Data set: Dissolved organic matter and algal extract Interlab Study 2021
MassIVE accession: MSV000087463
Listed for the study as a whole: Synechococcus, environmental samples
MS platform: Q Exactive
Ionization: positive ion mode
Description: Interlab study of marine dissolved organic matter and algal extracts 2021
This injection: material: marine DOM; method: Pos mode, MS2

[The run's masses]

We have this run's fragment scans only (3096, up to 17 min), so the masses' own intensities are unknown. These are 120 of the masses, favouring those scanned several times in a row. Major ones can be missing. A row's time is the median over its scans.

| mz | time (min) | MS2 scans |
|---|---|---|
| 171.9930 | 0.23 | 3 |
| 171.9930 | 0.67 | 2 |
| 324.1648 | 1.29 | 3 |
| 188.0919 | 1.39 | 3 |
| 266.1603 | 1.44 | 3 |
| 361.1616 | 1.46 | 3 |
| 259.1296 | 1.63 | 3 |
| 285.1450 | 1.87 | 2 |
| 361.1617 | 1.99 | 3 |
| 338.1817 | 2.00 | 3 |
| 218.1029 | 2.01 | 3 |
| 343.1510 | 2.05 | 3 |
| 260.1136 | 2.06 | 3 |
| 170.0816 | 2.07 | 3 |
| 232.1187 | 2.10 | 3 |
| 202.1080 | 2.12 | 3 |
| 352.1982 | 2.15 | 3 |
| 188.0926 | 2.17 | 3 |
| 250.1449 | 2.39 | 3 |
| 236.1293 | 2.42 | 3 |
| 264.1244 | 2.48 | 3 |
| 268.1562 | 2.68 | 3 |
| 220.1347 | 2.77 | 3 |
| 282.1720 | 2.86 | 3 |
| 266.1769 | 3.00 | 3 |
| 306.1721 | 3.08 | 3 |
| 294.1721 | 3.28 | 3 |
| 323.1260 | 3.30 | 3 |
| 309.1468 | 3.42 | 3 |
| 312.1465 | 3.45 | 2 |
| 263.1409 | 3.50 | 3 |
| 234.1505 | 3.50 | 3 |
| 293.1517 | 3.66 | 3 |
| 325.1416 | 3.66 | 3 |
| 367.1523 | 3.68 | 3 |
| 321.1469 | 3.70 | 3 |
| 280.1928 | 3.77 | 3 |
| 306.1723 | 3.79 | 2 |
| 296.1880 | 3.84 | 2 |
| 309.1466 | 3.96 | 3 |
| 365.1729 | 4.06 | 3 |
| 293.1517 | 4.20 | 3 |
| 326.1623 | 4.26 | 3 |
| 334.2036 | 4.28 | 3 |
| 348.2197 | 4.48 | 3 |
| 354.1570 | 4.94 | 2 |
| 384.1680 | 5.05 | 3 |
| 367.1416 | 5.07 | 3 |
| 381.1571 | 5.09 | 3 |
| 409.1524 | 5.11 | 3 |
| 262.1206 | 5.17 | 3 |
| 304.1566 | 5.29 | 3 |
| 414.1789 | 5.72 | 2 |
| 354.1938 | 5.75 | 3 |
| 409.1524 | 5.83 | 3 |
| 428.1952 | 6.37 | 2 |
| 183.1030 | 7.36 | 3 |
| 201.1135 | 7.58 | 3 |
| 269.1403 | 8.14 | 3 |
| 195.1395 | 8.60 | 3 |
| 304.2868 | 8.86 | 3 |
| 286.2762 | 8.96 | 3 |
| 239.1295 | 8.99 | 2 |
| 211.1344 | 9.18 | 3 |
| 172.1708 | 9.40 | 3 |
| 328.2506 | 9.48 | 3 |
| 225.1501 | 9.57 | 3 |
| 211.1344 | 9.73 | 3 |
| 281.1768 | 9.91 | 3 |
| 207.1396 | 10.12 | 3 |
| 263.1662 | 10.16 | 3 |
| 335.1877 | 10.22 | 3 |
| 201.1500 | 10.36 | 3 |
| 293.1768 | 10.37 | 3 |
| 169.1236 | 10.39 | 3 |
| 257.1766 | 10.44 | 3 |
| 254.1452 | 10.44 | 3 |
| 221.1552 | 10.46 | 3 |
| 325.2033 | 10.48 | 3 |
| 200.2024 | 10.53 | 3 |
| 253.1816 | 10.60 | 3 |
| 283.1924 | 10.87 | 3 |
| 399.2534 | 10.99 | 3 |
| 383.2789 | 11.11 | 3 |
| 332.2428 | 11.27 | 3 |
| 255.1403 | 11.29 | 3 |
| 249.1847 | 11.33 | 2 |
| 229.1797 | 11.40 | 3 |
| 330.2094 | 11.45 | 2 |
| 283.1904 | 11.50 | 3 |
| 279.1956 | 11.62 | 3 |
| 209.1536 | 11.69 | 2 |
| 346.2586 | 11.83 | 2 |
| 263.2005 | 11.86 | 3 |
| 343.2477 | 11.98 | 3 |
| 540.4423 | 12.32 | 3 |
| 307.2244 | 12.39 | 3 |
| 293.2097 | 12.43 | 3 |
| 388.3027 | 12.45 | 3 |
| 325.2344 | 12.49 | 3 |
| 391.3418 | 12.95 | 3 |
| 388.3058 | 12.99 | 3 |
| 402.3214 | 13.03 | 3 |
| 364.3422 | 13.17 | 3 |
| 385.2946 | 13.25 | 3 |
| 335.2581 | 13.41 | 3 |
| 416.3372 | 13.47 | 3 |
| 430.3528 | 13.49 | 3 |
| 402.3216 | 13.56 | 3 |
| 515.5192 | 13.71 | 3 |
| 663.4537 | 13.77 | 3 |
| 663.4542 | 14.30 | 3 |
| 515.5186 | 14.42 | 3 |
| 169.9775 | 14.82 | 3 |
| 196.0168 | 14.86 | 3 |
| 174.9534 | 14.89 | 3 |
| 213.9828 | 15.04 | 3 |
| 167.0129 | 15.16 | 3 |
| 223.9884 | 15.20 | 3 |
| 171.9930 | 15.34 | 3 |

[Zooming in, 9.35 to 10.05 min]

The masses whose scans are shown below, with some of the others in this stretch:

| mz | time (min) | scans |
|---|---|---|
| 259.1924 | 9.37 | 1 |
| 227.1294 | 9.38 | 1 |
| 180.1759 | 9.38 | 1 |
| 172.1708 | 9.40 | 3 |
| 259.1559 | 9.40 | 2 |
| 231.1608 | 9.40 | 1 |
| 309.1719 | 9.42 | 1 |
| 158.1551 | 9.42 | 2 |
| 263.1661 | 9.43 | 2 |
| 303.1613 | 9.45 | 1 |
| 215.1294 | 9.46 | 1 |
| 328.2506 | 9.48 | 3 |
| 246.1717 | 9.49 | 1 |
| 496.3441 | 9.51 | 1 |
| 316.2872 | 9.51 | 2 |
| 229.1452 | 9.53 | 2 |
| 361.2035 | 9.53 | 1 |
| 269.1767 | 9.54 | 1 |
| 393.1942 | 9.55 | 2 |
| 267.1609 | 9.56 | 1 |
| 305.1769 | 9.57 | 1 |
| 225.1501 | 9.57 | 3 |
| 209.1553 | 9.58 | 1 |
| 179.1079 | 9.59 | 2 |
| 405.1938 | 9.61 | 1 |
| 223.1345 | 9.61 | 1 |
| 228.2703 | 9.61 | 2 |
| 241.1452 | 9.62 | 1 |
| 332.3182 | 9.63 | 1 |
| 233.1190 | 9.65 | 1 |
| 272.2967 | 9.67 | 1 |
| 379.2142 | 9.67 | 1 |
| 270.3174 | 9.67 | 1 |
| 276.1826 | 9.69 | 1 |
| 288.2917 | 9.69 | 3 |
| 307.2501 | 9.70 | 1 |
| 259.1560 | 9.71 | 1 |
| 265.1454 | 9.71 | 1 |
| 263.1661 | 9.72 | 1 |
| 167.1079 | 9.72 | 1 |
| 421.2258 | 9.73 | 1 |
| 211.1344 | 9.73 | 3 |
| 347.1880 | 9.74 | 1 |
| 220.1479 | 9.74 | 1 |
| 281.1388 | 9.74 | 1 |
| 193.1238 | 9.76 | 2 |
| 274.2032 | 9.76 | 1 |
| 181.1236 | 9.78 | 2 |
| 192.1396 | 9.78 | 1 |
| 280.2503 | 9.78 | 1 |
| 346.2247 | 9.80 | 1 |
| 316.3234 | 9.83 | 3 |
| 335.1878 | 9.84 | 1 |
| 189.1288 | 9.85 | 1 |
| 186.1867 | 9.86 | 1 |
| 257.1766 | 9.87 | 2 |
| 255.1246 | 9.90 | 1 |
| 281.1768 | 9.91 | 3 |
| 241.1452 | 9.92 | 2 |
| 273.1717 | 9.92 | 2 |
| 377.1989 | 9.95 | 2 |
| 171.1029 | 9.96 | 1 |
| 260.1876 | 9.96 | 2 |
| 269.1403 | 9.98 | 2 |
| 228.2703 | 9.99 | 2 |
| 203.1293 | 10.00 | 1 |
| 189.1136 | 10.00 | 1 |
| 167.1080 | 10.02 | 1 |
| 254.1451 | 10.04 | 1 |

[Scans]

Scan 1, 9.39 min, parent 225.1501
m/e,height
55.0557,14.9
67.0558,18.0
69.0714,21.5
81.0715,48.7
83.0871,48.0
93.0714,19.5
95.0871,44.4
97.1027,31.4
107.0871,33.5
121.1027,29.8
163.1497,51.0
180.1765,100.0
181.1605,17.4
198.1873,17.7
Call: Ion formula C13H21O3+; adduct and structure open.
Peak formulas, by exact mass: 55.0557 C4H7+ | 67.0558 C5H7+ | 69.0714 C5H9+ | 81.0715 C6H9+ | 83.0871 C6H11+ | 93.0714 C7H9+ | 95.0871 C7H11+ | 97.1027 C7H13+ | 107.0871 C8H11+ | 163.1497 C12H19+ loss of CH2O3 | 181.1605 C12H21O+ loss of CO2

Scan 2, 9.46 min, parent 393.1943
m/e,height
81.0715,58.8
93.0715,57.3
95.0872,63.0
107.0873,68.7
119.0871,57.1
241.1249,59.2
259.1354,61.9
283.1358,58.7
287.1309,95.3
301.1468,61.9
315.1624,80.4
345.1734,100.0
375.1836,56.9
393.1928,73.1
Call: C21H29O7+; most likely C21H28O7 as [M+H]+. No structure assigned.
Peak formulas, by exact mass: 81.0715 C6H9+ | 93.0715 C7H9+ | 95.0872 C7H11+ | 107.0873 C8H11+ | 119.0871 C9H11+ | 241.1249 C16H17O2+ | 259.1354 C16H19O3+ | 283.1358 C18H19O3+ | 287.1309 C17H19O4+ | 301.1468 C18H21O4+ loss of C3H8O3 | 315.1624 C19H23O4+ loss of C2H6O3 | 345.1734 C20H25O5+ loss of CH4O2 | 375.1836 C21H27O6+ loss of H2O | 393.1928 precursor

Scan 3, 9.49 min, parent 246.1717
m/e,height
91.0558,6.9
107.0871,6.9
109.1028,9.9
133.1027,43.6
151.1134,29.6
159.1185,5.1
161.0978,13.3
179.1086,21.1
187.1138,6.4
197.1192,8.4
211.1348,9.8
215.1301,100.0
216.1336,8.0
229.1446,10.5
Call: Ion formula C12H24NO4+; adduct and structure open.
Peak formulas, by exact mass: 91.0558 C7H7+ | 107.0871 C8H11+ | 109.1028 C8H13+ | 151.1134 C10H15O+ | 161.0978 C11H13O+ | 179.1086 C11H15O2+ | 197.1192 C11H17O3+ | 211.1348 C12H19O3+ loss of H2O + NH3 | 215.1301 C11H19O4+ loss of CH5N

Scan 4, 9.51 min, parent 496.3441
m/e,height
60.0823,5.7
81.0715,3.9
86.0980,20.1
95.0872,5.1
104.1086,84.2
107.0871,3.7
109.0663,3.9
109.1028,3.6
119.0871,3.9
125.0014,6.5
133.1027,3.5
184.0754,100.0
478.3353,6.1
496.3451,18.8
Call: Level 3: LPC 16:0 | C24H50NO7P | [M+H]+.
Peak formulas, by exact mass: 60.0823 C3H10N+ | 86.0980 C5H12N+ | 95.0872 C7H11+ | 104.1086 C5H14NO+ | 125.0014 C2H6O4P+ | 184.0754 C5H15NO4P+ | 478.3353 C24H49NO6P+ loss of H2O | 496.3451 precursor

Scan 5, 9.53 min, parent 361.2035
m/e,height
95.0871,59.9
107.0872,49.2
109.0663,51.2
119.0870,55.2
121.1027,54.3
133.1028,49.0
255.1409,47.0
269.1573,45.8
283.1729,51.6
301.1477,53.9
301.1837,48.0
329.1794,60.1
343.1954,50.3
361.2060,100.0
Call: Ion formula C21H29O5+; adduct and structure open.
Peak formulas, by exact mass: 95.0871 C7H11+ | 107.0872 C8H11+ | 109.0663 C7H9O+ | 119.0870 C9H11+ | 255.1409 C17H19O2+ | 269.1573 C18H21O2+ loss of C3H8O3 | 283.1729 C19H23O2+ loss of C2H6O3 | 301.1477 C18H21O4+ loss of C3H8O | 301.1837 C19H25O3+ loss of C2H4O2 | 329.1794 C20H25O4+ loss of CH4O | 343.1954 C21H27O4+ loss of H2O | 361.2060 precursor

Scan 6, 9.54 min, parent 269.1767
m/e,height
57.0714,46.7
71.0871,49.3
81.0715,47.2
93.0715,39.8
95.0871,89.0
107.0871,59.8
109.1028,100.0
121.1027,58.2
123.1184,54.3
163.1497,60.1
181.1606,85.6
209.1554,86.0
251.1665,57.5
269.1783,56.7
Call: Ion formula C15H25O4+; adduct and structure open.
Peak formulas, by exact mass: 57.0714 C4H9+ | 71.0871 C5H11+ | 81.0715 C6H9+ | 93.0715 C7H9+ | 95.0871 C7H11+ | 107.0871 C8H11+ | 109.1028 C8H13+ | 123.1184 C9H15+ | 163.1497 C12H19+ | 181.1606 C12H21O+ loss of C3H4O3 | 209.1554 C13H21O2+ loss of C2H4O2 | 251.1665 C15H23O3+ loss of H2O | 269.1783 precursor

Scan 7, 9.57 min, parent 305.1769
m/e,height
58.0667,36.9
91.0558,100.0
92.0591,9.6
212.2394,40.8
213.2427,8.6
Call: Tentative composition C18H25O4+.
Peak formulas, by exact mass: 91.0558 C7H7+

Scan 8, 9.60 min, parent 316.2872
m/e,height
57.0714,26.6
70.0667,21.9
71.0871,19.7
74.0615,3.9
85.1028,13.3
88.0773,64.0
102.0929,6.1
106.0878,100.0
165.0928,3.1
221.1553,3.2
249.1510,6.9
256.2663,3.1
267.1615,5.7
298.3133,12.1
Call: Ion formula C18H38NO3+; adduct and structure open.
Peak formulas, by exact mass: 57.0714 C4H9+ | 70.0667 C4H8N+ | 71.0871 C5H11+ | 85.1028 C6H13+ | 88.0773 C4H10NO+ | 102.0929 C5H12NO+ | 106.0878 C4H12NO2+
Possible structures for C18H37NO3 [M+H]+ (probability): N,N-bis(2-hydroxyethyl)tetradecanamide, CCCCCCCCCCCCCC(=O)N(CCO)CCO: 0.25 | none of these: 0.75

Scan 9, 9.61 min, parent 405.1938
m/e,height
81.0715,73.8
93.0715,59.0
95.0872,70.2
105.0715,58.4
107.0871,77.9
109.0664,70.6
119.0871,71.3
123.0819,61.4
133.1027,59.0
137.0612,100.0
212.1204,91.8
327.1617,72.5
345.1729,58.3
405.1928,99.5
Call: C22H29O7+; most likely C22H28O7 as [M+H]+. No structure assigned.
Peak formulas, by exact mass: 81.0715 C6H9+ | 93.0715 C7H9+ | 95.0872 C7H11+ | 105.0715 C8H9+ | 107.0871 C8H11+ | 109.0664 C7H9O+ | 119.0871 C9H11+ | 137.0612 C8H9O2+ | 327.1617 C20H23O4+ loss of C2H6O3 | 345.1729 C20H25O5+ loss of C2H4O2 | 405.1928 precursor

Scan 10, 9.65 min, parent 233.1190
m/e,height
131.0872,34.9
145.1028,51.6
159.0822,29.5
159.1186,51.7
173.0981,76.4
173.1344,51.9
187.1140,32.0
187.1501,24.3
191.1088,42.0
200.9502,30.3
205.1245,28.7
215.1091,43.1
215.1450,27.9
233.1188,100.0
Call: Ion formula C14H17O3+; adduct and structure open.
Peak formulas, by exact mass: 131.0872 C10H11+ | 159.0822 C11H11O+ loss of C3H6O2 | 159.1186 C12H15+ loss of C2H2O3 | 173.0981 C12H13O+ loss of C2H4O2 | 187.1140 C13H15O+ loss of CH2O2 | 191.1088 C12H15O2+ loss of C2H2O | 205.1245 C13H17O2+ loss of CO | 215.1091 C14H15O2+ loss of H2O | 233.1188 precursor

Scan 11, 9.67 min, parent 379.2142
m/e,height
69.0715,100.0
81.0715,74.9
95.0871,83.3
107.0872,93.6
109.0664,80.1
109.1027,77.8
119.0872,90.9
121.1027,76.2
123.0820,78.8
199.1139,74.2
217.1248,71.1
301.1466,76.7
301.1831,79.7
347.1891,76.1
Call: Ion formula C21H31O6+; adduct and structure open.
Peak formulas, by exact mass: 69.0715 C5H9+ | 81.0715 C6H9+ | 95.0871 C7H11+ | 107.0872 C8H11+ | 109.0664 C7H9O+ | 109.1027 C8H13+ | 119.0872 C9H11+ | 199.1139 C14H15O+ | 217.1248 C14H17O2+ | 301.1466 C18H21O4+ | 301.1831 C19H25O3+ loss of C2H6O3 | 347.1891 C20H27O5+ loss of CH4O

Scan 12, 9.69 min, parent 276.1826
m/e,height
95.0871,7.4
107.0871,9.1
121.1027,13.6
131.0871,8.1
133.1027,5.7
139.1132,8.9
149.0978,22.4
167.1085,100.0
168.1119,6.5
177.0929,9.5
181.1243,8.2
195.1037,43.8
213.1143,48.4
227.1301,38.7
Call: C13H26NO5+; most likely C13H22O5 as [M+NH4]+. No structure assigned.
Peak formulas, by exact mass: 95.0871 C7H11+ | 107.0871 C8H11+ | 131.0871 C10H11+ | 139.1132 C9H15O+ | 149.0978 C10H13O+ | 167.1085 C10H15O2+ | 177.0929 C11H13O2+ | 181.1243 C11H17O2+ | 195.1037 C11H15O3+ | 213.1143 C11H17O4+ | 227.1301 C12H19O4+
Possible structures for C13H22O5 [M+NH4]+ (probability): dimethyl 4-oxoundecanedioate, COC(=O)CCCCCCC(=O)CCC(=O)OC: 0.43 | dimethyl 6-oxoundecanedioate, COC(=O)CCCCC(=O)CCCCC(=O)OC: 0.09 | dimethyl 5-oxoundecanedioate, COC(=O)CCCCCC(=O)CCCC(=O)OC: 0.06 | dimethyl 2-(4-oxobutyl)heptanedioate, COC(=O)CCCCC(CCCC=O)C(=O)OC: 0.06 | none of these: 0.36

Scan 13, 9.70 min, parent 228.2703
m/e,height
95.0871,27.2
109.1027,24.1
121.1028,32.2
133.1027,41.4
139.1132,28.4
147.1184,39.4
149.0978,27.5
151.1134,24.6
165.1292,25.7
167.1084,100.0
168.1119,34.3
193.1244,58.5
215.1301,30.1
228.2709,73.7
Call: Tentative composition C15H34N+. The call may need more than this one scan. Much of the strong signal is not assigned to this ion.

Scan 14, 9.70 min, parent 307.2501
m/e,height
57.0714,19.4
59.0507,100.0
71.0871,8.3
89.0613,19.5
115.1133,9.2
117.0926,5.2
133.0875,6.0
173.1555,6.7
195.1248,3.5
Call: C16H35O5+; most likely C16H34O5 as [M+H]+. No structure assigned.
Peak formulas, by exact mass: 57.0714 C4H9+ | 59.0507 C3H7O+ | 71.0871 C5H11+ | 89.0613 C4H9O2+ | 115.1133 C7H15O+ | 117.0926 C6H13O2+ | 173.1555 C10H21O2+
Possible structures for C16H34O5 [M+H]+ (probability): 3-[3-[3-(3-butoxypropoxy)propoxy]propoxy]propan-1-ol, CCCCOCCCOCCCOCCCOCCCO: 0.23 | CCCCOCC(C)OCC(C)OCC(C)OCC(C)O: 0.14 | none of these: 0.63

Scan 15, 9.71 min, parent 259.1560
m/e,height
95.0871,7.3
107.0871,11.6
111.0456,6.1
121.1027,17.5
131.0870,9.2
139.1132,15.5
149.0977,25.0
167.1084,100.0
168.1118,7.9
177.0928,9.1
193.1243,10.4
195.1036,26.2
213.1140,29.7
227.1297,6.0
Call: Comes out with scan 12, and the two masses fit one molecule, C13H22O5, as [M+NH4]+ there and [M+H]+ here. [M+H]+ of C13H22O5; a weak lead is dimethyl 4-oxoundecanedioate, COC(=O)CCCCCCC(=O)CCC(=O)OC or something close to it.
Peak formulas, by exact mass: 95.0871 C7H11+ | 107.0871 C8H11+ | 111.0456 C6H7O2+ | 131.0870 C10H11+ | 139.1132 C9H15O+ | 149.0977 C10H13O+ | 167.1084 C10H15O2+ loss of C3H8O3 | 177.0928 C11H13O2+ | 193.1243 C12H17O2+ | 195.1036 C11H15O3+ | 213.1140 C11H17O4+ loss of C2H6O | 227.1297 C12H19O4+ loss of CH4O
Possible structures for C13H22O5 [M+H]+ (probability): dimethyl 4-oxoundecanedioate, COC(=O)CCCCCCC(=O)CCC(=O)OC: 0.14 | none of these: 0.86

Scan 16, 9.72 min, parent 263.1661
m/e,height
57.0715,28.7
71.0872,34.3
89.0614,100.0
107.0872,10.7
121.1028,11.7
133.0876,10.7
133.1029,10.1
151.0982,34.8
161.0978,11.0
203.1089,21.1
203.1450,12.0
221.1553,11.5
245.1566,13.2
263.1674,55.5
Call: Ion formula C16H23O3+; adduct and structure open.
Peak formulas, by exact mass: 57.0715 C4H9+ | 71.0872 C5H11+ | 107.0872 C8H11+ | 161.0978 C11H13O+ | 203.1089 C13H15O2+ loss of C3H8O | 203.1450 C14H19O+ loss of C2H4O2 | 221.1553 C14H21O2+ loss of C2H2O | 245.1566 C16H21O2+ loss of H2O | 263.1674 precursor

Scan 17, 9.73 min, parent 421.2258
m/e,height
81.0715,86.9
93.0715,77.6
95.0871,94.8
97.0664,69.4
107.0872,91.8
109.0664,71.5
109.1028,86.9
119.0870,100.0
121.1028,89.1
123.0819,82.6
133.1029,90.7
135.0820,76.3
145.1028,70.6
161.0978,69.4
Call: Ion formula C23H33O7+; adduct and structure open.
Peak formulas, by exact mass: 81.0715 C6H9+ | 93.0715 C7H9+ | 95.0871 C7H11+ | 97.0664 C6H9O+ | 107.0872 C8H11+ | 109.0664 C7H9O+ | 109.1028 C8H13+ | 119.0870 C9H11+ | 161.0978 C11H13O+

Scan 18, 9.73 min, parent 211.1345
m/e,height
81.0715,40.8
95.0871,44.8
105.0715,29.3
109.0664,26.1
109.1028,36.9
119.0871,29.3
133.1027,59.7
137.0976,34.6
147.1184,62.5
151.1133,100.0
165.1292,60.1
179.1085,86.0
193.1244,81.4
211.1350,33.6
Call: C12H19O3+; most likely C12H18O3 as [M+H]+. No structure assigned.
Peak formulas, by exact mass: 81.0715 C6H9+ | 95.0871 C7H11+ | 105.0715 C8H9+ | 109.0664 C7H9O+ | 109.1028 C8H13+ | 119.0871 C9H11+ loss of C3H8O3 | 137.0976 C9H13O+ loss of C3H6O2 | 147.1184 C11H15+ loss of CH2O2 + H2O | 151.1133 C10H15O+ loss of C2H4O2 | 165.1292 C11H17O+ loss of CH2O2 | 179.1085 C11H15O2+ loss of CH4O | 193.1244 C12H17O2+ loss of H2O | 211.1350 precursor

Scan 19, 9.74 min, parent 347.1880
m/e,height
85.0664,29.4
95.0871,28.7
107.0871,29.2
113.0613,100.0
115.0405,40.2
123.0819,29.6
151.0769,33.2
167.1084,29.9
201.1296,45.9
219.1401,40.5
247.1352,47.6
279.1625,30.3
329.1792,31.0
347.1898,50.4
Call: Ion formula C20H27O5+; adduct and structure open.
Peak formulas, by exact mass: 85.0664 C5H9O+ | 95.0871 C7H11+ | 107.0871 C8H11+ | 113.0613 C6H9O2+ | 115.0405 C5H7O3+ | 151.0769 C9H11O2+ | 167.1084 C10H15O2+ | 201.1296 C14H17O+ | 219.1401 C14H19O2+ | 247.1352 C15H19O3+ | 279.1625 C16H23O4+ loss of C4H4O | 329.1792 C20H25O4+ loss of H2O | 347.1898 precursor

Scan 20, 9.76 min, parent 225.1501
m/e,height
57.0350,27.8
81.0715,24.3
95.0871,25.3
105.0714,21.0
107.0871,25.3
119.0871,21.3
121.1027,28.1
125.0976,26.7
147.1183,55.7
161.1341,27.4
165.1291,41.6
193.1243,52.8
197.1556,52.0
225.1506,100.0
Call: Ion formula C13H21O3+; adduct and structure open.
Peak formulas, by exact mass: 57.0350 C3H5O+ | 81.0715 C6H9+ | 95.0871 C7H11+ | 105.0714 C8H9+ | 107.0871 C8H11+ | 119.0871 C9H11+ | 125.0976 C8H13O+ | 147.1183 C11H15+ loss of C2H6O3 | 161.1341 C12H17+ loss of CH2O2 + H2O | 165.1291 C11H17O+ loss of C2H4O2 | 193.1243 C12H17O2+ loss of CH4O | 197.1556 C12H21O2+ loss of CO | 225.1506 precursor
Possible structures for C13H20O3 [M+H]+ (probability): Methyl jasmonate, CCC=CCC1C(=O)CCC1CC(=O)OC: 0.19 | none of these: 0.81

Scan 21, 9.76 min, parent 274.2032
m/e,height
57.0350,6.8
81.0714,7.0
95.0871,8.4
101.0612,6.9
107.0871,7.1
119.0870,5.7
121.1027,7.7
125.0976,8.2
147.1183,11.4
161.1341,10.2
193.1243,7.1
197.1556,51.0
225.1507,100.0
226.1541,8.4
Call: C14H28NO4+; most likely C14H24O4 as [M+NH4]+. No structure assigned.
Peak formulas, by exact mass: 57.0350 C3H5O+ | 81.0714 C6H9+ | 95.0871 C7H11+ | 101.0612 C5H9O2+ | 107.0871 C8H11+ | 119.0870 C9H11+ | 125.0976 C8H13O+ | 147.1183 C11H15+ | 161.1341 C12H17+ | 193.1243 C12H17O2+ | 197.1556 C12H21O2+ loss of C2H7NO2 | 225.1507 C13H21O3+

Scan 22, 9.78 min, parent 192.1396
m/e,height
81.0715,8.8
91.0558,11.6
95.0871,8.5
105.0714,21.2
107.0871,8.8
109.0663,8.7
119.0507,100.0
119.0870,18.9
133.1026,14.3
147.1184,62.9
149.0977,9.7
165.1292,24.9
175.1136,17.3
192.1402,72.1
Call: Ion formula C12H18NO+; adduct and structure open.
Peak formulas, by exact mass: 81.0715 C6H9+ | 91.0558 C7H7+ | 95.0871 C7H11+ loss of C5H7NO | 105.0714 C8H9+ loss of C4H9NO | 107.0871 C8H11+ loss of C4H7NO | 109.0663 C7H9O+ loss of C5H9N | 119.0507 C8H7O+ loss of C4H11N | 119.0870 C9H11+ loss of C3H7NO | 147.1184 C11H15+ loss of CH3NO | 149.0977 C10H13O+ loss of C2H5N | 165.1292 C11H17O+ loss of HCN | 175.1136 C12H15O+ loss of NH3 | 192.1402 precursor

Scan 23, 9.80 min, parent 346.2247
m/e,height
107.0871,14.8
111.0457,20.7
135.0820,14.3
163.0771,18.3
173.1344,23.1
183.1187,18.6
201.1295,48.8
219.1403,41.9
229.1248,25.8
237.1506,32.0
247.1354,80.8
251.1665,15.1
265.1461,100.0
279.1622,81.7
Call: C17H32NO6+; most likely C17H28O6 as [M+NH4]+. No structure assigned.
Peak formulas, by exact mass: 107.0871 C8H11+ | 111.0457 C6H7O2+ | 163.0771 C10H11O2+ | 173.1344 C13H17+ | 183.1187 C14H15+ | 201.1295 C14H17O+ | 219.1403 C14H19O2+ | 229.1248 C15H17O2+ | 237.1506 C14H21O3+ | 247.1354 C15H19O3+ | 251.1665 C15H23O3+ | 265.1461 C15H21O4+ | 279.1622 C16H23O4+

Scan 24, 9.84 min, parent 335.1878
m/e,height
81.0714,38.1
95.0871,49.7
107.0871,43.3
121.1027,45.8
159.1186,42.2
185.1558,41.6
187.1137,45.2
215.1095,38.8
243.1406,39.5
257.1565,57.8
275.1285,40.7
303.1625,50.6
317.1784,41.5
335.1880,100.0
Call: Ion formula C19H27O5+; adduct and structure open.
Peak formulas, by exact mass: 81.0714 C6H9+ | 95.0871 C7H11+ | 107.0871 C8H11+ | 159.1186 C12H15+ | 185.1558 C11H21O2+ | 187.1137 C13H15O+ | 215.1095 C14H15O2+ | 243.1406 C16H19O2+ loss of C3H8O3 | 257.1565 C17H21O2+ loss of C2H6O3 | 303.1625 C18H23O4+ loss of CH4O | 317.1784 C19H25O4+ loss of H2O | 335.1880 precursor

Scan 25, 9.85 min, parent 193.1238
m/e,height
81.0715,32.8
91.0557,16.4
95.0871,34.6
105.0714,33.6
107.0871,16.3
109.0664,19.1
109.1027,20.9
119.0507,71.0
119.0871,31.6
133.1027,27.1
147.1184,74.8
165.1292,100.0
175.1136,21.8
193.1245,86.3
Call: Elutes with scan 18, and together they fit one molecule, C12H18O3, as [M+H]+ there and [M+H-H2O]+ here. That would make the ion C12H17O2+.
Peak formulas, by exact mass: 81.0715 C6H9+ | 91.0557 C7H7+ | 95.0871 C7H11+ loss of C5H6O2 | 105.0714 C8H9+ loss of C4H8O2 | 107.0871 C8H11+ loss of C4H6O2 | 109.0664 C7H9O+ loss of C5H8O | 109.1027 C8H13+ loss of C4H4O2 | 119.0507 C8H7O+ loss of C4H10O | 119.0871 C9H11+ loss of C3H6O2 | 147.1184 C11H15+ loss of CH2O2 | 165.1292 C11H17O+ loss of CO | 175.1136 C12H15O+ loss of H2O | 193.1245 precursor

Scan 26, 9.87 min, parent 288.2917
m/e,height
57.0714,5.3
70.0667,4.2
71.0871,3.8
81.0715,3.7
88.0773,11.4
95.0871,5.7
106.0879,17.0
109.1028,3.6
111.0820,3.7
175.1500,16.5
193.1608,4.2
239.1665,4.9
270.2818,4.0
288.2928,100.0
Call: Ion formula C17H38NO2+; adduct and structure open.
Peak formulas, by exact mass: 57.0714 C4H9+ | 70.0667 C4H8N+ | 71.0871 C5H11+ | 81.0715 C6H9+ | 88.0773 C4H10NO+ | 95.0871 C7H11+ | 106.0879 C4H12NO2+ | 109.1028 C8H13+ | 111.0820 C7H11O+ | 270.2818 C17H36NO+ loss of H2O | 288.2928 precursor
Possible structures for C17H34O2 [M+NH4]+ (probability): Methyl hexadecanoate, CCCCCCCCCCCCCCCC(=O)OC: 0.24 | FA 17:0, CCCCCCCCCCCCCCCCC(=O)O: 0.06 | none of these: 0.70

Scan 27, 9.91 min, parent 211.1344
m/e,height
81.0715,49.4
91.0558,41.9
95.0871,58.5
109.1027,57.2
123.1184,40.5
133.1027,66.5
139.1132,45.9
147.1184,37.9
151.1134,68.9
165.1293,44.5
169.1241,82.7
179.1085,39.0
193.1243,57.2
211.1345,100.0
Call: Ion formula C12H19O3+; adduct and structure open.
Peak formulas, by exact mass: 81.0715 C6H9+ | 91.0558 C7H7+ | 95.0871 C7H11+ | 109.1027 C8H13+ | 123.1184 C9H15+ loss of C3H4O3 | 139.1132 C9H15O+ loss of C3H4O2 | 147.1184 C11H15+ loss of CH2O2 + H2O | 151.1134 C10H15O+ loss of C2H4O2 | 165.1293 C11H17O+ loss of CH2O2 | 169.1241 C10H17O2+ loss of C2H2O | 179.1085 C11H15O2+ loss of CH4O | 193.1243 C12H17O2+ loss of H2O | 211.1345 precursor

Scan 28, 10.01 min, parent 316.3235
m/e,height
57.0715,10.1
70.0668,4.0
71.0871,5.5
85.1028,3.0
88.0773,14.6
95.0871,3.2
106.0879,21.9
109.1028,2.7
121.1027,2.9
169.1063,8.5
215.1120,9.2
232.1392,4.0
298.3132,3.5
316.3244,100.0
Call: Ion formula C19H42NO2+; adduct and structure open.
Peak formulas, by exact mass: 57.0715 C4H9+ | 70.0668 C4H8N+ | 71.0871 C5H11+ | 85.1028 C6H13+ | 88.0773 C4H10NO+ | 95.0871 C7H11+ | 106.0879 C4H12NO2+ | 109.1028 C8H13+ | 298.3132 C19H40NO+ loss of H2O | 316.3244 precursor
Possible structures (probability): 2-[2-hydroxyethyl(pentadecyl)amino]ethanol, CCCCCCCCCCCCCCCN(CCO)CCO as [M+H]+: 0.20 | Methyl stearate, CCCCCCCCCCCCCCCCCC(=O)OC as [M+NH4]+: 0.11 | FA 19:0, CCCCCCCCCCCCCCCCCCC(=O)O as [M+NH4]+: 0.10 | none of these: 0.59

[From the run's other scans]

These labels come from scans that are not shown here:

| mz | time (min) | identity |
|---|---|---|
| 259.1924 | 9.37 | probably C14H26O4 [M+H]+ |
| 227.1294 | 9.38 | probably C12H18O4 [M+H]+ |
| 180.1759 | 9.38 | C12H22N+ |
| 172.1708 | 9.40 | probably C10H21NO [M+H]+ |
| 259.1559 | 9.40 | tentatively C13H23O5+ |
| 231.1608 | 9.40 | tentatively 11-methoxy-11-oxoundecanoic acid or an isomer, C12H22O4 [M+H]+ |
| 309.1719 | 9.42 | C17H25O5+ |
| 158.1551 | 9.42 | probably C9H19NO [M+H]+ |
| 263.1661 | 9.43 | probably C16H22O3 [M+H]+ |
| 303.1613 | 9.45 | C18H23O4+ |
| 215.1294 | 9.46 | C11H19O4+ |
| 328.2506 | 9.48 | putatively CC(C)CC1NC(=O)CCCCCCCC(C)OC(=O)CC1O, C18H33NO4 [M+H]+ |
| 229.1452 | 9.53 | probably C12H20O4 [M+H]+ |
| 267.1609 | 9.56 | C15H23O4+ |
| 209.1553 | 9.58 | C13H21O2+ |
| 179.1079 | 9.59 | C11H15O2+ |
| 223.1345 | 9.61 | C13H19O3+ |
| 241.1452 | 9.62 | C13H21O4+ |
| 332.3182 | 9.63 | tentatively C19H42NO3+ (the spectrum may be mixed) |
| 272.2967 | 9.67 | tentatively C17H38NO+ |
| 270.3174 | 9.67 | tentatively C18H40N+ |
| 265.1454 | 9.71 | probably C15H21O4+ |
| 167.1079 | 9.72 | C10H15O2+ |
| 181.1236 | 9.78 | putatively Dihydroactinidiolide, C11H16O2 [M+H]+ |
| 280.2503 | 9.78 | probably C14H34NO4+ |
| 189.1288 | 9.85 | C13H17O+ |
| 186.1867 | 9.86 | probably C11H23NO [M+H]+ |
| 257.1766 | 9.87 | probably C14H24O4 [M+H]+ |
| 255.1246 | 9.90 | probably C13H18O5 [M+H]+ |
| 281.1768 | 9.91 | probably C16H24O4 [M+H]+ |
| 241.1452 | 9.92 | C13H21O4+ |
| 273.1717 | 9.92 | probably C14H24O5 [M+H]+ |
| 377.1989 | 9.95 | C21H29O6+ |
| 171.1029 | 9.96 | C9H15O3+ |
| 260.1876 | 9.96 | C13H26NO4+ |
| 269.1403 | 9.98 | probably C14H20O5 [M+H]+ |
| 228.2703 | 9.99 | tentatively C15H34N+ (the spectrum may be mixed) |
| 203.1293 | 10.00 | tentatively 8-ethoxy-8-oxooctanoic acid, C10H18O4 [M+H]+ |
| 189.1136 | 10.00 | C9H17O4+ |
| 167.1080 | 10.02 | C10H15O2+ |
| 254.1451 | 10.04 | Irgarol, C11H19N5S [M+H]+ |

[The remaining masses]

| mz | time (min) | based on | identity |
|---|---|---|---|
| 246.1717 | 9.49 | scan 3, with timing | probably [M+NH4]+ of the molecule that gives 229.1452 (C12H20O4) |
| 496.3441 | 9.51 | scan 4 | LPC 16:0, C24H50NO7P [M+H]+ |
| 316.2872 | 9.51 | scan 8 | C18H38NO3+ |
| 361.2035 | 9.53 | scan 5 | C21H29O5+ |
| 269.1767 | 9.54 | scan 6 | C15H25O4+ |
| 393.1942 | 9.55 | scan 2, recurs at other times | probably C21H28O7 [M+H]+ (perhaps background, or a peak's tail) |
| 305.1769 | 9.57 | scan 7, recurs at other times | tentatively C18H25O4+ (perhaps background, or a peak's tail) |
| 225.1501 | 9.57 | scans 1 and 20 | C13H21O3+ |
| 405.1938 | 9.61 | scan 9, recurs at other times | probably C22H28O7 [M+H]+ (perhaps background, or a peak's tail) |
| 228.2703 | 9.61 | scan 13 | tentatively C15H34N+ (the spectrum may be mixed) |
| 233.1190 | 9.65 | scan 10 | C14H17O3+ |
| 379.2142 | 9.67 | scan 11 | C21H31O6+ |
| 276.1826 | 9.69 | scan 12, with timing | probably [M+NH4]+ of the molecule that gives 259.1560 (tentatively dimethyl 4-oxoundecanedioate or an isomer) |
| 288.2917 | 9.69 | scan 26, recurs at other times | C17H38NO2+ (perhaps background, or a peak's tail) |
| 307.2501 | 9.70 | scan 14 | probably C16H34O5 [M+H]+ |
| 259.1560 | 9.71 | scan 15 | tentatively dimethyl 4-oxoundecanedioate or an isomer, C13H22O5 [M+H]+ |
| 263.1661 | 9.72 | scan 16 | C16H23O3+ |
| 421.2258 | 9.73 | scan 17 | C23H33O7+ |
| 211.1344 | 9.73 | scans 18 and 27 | probably C12H18O3 [M+H]+ |
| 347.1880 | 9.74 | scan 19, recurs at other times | C20H27O5+ (perhaps background, or a peak's tail) |
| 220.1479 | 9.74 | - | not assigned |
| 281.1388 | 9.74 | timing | probably [M+Na]+ of the molecule that gives 259.1560 (tentatively dimethyl 4-oxoundecanedioate or an isomer) |
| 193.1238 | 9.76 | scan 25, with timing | probably [M+H-H2O]+ of the molecule that gives 211.1344 (C12H18O3) |
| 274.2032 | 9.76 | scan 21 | probably C14H24O4 [M+NH4]+ |
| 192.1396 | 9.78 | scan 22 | C12H18NO+ |
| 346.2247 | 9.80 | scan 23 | probably C17H28O6 [M+NH4]+ |
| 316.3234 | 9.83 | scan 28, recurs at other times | C19H42NO2+ (perhaps background, or a peak's tail) |
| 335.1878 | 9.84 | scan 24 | C19H27O5+ |

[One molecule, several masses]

- At 9.53 min, 2 masses probably come from one molecule, C12H20O4: 229.1452 [M+H]+ and 246.1717 [M+NH4]+.
- At 9.71 min, 3 masses probably come from one molecule, tentatively dimethyl 4-oxoundecanedioate or an isomer (C13H22O5): 259.1560 [M+H]+, 281.1388 [M+Na]+ and 276.1826 [M+NH4]+.
- At 9.73 min, 2 masses probably come from one molecule, C12H18O3: 211.1344 [M+H]+ and 193.1238 [M+H-H2O]+.